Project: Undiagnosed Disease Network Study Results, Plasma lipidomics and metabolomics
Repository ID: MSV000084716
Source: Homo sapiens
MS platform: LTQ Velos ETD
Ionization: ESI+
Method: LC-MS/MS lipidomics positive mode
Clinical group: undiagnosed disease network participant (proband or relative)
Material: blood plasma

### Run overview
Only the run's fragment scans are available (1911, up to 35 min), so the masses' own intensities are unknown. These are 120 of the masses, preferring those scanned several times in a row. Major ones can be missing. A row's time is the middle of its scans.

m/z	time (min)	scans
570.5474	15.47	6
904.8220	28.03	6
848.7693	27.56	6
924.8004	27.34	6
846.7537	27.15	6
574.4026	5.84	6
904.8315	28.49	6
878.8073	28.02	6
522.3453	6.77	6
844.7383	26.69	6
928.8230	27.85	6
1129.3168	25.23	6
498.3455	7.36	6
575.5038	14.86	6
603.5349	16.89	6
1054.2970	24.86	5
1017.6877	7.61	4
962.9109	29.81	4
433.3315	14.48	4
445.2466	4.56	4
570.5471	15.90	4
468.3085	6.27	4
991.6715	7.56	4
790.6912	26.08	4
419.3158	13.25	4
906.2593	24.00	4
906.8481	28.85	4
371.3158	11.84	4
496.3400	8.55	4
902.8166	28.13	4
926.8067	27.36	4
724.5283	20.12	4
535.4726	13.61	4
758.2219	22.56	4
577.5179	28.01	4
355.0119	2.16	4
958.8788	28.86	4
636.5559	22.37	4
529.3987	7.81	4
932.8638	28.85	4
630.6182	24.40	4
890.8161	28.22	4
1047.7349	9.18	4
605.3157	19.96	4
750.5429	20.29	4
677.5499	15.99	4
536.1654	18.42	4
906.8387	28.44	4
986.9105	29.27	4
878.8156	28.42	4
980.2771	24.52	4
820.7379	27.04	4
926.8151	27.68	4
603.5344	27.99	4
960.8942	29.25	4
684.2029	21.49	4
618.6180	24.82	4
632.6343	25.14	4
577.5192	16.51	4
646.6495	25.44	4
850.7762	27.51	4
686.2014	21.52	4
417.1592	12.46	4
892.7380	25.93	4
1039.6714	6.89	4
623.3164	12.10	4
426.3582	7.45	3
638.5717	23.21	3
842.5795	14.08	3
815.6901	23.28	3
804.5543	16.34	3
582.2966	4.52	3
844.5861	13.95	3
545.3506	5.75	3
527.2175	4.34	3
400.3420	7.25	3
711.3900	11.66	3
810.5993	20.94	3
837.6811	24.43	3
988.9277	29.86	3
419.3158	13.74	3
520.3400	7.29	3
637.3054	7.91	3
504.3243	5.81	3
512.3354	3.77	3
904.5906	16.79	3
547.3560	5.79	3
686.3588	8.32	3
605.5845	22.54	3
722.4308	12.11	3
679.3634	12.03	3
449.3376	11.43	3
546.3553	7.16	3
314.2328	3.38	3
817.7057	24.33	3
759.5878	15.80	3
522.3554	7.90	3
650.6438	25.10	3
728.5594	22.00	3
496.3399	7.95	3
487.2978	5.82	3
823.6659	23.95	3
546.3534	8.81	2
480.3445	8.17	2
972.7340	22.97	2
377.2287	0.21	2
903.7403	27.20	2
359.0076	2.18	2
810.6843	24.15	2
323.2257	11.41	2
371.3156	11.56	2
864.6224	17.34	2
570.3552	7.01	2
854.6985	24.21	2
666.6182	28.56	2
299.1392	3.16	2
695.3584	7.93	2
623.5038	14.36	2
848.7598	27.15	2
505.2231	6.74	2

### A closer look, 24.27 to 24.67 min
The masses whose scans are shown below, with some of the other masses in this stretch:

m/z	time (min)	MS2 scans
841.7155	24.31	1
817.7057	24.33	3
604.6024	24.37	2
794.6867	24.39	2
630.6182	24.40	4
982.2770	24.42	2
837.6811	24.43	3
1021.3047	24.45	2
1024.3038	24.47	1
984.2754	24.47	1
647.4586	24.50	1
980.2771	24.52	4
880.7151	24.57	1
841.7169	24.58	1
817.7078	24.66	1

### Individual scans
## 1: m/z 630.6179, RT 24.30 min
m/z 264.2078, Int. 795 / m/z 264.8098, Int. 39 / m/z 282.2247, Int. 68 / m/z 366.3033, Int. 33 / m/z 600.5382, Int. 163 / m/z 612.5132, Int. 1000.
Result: The ion is C42H80NO2+. A better scan would help confirm this. Much of the strong signal is not assigned to this ion.

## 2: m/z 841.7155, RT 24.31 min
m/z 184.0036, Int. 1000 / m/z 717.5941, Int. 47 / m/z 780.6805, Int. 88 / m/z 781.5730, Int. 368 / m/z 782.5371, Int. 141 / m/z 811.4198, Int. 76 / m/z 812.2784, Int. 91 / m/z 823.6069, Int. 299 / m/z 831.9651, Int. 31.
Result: Tentative composition C49H98N2O6P+. A better scan would help confirm this.

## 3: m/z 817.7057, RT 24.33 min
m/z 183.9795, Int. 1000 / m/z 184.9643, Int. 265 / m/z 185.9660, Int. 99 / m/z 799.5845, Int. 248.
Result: Tentative composition C47H96N2O6P+. What was isolated is the M+2 isotope of that ion.

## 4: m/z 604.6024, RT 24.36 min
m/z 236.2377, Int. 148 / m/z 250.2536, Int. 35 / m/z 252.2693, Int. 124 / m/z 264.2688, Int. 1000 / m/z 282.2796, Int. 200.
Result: The fragments point to ceramide: Cer 18:1;O2/22:0, C40H79NO3, [M+H-H2O]+. Double-bond positions are not determined.
Assigned peaks: 282.2796 = C18H36NO+ | 264.2688 = C18H34N+ | 252.2693 = C17H34N+ | 236.2377 = C16H30N+

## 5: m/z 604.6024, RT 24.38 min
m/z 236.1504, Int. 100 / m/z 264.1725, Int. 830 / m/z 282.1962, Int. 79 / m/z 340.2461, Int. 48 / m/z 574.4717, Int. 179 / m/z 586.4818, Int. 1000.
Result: The ion is C40H78NO2+. A better scan would help confirm this. Much of the strong signal is not assigned to this ion.

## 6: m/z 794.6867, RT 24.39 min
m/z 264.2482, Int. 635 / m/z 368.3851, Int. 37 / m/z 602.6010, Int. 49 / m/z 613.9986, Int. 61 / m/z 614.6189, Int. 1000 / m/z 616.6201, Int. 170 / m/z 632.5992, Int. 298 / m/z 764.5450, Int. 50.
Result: Tentative composition C48H92NO7+.

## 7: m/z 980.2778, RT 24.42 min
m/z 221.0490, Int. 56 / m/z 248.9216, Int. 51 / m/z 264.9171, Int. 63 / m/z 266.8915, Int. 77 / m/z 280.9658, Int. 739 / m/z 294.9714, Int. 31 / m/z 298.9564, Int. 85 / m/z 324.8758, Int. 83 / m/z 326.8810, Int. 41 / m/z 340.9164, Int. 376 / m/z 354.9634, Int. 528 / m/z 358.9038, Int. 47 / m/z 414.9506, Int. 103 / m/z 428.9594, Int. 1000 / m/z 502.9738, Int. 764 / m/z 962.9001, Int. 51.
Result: Reads as siloxane background ion. A better scan would help confirm this.

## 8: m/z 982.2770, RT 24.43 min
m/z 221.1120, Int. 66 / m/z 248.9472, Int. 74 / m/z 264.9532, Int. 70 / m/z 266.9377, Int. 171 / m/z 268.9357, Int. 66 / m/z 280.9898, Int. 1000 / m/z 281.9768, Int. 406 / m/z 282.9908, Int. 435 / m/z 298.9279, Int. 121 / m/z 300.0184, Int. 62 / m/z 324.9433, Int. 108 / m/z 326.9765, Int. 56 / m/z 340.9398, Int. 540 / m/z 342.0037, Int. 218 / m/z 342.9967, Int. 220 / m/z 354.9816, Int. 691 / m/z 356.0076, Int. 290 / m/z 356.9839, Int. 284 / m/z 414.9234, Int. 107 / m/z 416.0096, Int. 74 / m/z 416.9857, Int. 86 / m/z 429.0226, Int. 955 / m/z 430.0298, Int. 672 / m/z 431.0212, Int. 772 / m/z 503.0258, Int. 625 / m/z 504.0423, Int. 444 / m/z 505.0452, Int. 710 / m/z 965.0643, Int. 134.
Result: Reads as siloxane background ion. A better scan would help confirm this.

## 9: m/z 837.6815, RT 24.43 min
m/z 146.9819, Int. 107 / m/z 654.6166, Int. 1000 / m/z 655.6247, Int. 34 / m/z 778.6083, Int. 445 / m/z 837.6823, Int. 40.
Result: Probably SM 42:1;O2, C47H95N2O6P, as [M+Na]+.
Assigned peaks: 837.6823 = C47H95N2NaO6P+ (precursor) | 778.6083 = C44H86NNaO6P+ | 146.9819 = C2H5NaO4P+

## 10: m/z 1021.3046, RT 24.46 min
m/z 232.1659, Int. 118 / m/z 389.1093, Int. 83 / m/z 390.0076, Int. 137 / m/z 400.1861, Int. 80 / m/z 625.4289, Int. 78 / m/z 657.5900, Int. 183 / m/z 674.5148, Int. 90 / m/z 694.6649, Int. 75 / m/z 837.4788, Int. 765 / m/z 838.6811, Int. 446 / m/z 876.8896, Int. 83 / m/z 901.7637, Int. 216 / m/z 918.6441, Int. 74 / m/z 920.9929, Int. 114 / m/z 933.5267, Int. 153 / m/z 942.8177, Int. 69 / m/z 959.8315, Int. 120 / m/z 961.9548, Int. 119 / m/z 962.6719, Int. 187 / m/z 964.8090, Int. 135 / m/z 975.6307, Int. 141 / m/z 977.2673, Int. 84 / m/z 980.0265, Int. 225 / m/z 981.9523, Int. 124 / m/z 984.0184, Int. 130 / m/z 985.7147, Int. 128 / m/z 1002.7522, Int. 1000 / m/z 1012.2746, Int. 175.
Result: Tentative composition C47H54N2NaO22+. This ion alone may not settle the call. Much of the strong signal is not assigned to this ion.

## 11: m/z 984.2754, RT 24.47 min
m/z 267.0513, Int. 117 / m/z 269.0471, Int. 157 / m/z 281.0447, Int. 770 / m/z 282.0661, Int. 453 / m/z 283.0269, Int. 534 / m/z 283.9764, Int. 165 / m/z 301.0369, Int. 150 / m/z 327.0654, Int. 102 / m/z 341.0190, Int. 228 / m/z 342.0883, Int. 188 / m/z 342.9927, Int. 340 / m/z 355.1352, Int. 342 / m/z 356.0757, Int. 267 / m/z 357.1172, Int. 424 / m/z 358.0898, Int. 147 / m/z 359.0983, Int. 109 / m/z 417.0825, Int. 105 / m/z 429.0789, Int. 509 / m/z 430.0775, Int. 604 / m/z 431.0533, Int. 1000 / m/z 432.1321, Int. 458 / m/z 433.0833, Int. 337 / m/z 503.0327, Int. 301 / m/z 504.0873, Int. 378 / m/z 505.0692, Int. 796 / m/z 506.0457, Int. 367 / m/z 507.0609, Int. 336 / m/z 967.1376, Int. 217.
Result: Reads as siloxane background ion. A better scan would help confirm this.

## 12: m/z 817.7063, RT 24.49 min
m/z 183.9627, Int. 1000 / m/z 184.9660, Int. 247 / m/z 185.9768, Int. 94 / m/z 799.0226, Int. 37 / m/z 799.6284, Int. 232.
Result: Tentative composition C47H96N2O6P+. What was isolated is the M+2 isotope of that ion.

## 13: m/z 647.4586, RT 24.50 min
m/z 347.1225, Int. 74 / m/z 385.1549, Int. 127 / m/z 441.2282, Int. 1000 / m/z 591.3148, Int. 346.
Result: The ion is C42H64O3P+. A better scan would help confirm this. Much of the strong signal is not assigned to this ion.

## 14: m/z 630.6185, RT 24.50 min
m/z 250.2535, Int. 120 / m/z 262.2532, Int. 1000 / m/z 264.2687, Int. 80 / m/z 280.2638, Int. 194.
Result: The ion is C42H80NO2+.
Assigned peaks: 280.2638 = C18H34NO+ | 264.2687 = C18H34N+ | 262.2532 = C18H32N+ | 250.2535 = C17H32N+

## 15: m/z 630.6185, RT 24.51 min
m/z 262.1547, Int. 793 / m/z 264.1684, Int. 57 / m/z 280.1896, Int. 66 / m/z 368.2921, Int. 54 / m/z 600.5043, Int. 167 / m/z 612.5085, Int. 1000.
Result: The ion is C42H80NO2+. A better scan would help confirm this. Much of the strong signal is not assigned to this ion.

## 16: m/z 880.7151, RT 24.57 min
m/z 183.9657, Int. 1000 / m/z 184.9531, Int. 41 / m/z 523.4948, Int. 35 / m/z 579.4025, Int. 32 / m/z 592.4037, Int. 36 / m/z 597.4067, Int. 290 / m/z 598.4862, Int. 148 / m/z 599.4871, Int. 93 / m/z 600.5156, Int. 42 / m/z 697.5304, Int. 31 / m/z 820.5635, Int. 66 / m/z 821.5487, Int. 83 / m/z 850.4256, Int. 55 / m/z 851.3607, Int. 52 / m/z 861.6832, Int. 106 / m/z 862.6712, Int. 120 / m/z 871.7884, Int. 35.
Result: Tentative composition C52H99NO7P+. A better scan would help confirm this.

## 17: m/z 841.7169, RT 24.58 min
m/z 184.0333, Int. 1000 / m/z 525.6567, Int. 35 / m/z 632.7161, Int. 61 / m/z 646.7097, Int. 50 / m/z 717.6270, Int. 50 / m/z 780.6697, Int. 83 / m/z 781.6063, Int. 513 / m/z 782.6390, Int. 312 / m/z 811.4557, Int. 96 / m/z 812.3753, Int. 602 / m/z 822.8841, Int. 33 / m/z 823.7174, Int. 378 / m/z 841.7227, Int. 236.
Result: Tentative composition C49H98N2O6P+. A better scan would help confirm this. Much of the strong signal is not assigned to this ion.

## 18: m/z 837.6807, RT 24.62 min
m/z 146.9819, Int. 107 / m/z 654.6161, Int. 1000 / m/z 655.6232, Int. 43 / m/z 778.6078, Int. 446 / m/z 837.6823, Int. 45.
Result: Probably SM 42:1;O2, C47H95N2O6P, as [M+Na]+.
Assigned peaks: 837.6823 = C47H95N2NaO6P+ (precursor) | 778.6078 = C44H86NNaO6P+ | 146.9819 = C2H5NaO4P+

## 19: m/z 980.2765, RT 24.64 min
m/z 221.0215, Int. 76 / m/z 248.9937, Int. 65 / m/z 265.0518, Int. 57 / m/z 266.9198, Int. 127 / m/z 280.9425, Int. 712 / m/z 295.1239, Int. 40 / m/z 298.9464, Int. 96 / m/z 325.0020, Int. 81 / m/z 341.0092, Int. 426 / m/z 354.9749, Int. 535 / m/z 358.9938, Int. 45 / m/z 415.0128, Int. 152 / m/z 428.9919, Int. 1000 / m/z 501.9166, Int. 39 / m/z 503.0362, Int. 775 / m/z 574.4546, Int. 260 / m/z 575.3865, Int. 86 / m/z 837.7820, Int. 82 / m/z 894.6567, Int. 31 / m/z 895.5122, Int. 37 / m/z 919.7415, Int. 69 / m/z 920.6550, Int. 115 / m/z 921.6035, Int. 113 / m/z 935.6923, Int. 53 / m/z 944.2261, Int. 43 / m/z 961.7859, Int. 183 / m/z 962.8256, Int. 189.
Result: Ion C45H51NNaO22+, likely [M+Na]+ of C45H51NO22; structure open. A better scan would help confirm this.

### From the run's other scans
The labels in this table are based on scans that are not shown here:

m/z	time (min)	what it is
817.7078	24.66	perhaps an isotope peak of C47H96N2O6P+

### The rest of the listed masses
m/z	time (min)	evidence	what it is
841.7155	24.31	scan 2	tentatively C49H98N2O6P+
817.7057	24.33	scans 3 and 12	perhaps an isotope peak of C47H96N2O6P+
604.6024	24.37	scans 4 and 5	Cer 18:1;O2/22:0, C40H79NO3 [M+H-H2O]+
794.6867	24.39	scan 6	tentatively C48H92NO7+
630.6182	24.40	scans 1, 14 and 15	probably C42H80NO2+ (the spectrum may be mixed)
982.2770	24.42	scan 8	probably a siloxane background ion
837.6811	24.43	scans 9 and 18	likely SM 42:1;O2, C47H95N2O6P [M+Na]+
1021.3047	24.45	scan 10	tentatively C47H54N2NaO22+ (the spectrum may be mixed)
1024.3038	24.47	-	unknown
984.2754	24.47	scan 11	probably a siloxane background ion
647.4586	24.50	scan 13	probably C42H64O3P+ (the spectrum may be mixed)
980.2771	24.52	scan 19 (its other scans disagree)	probably C45H51NO22 [M+Na]+
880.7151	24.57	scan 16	tentatively C52H99NO7P+
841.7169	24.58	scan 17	tentatively C49H98N2O6P+ (the spectrum may be mixed)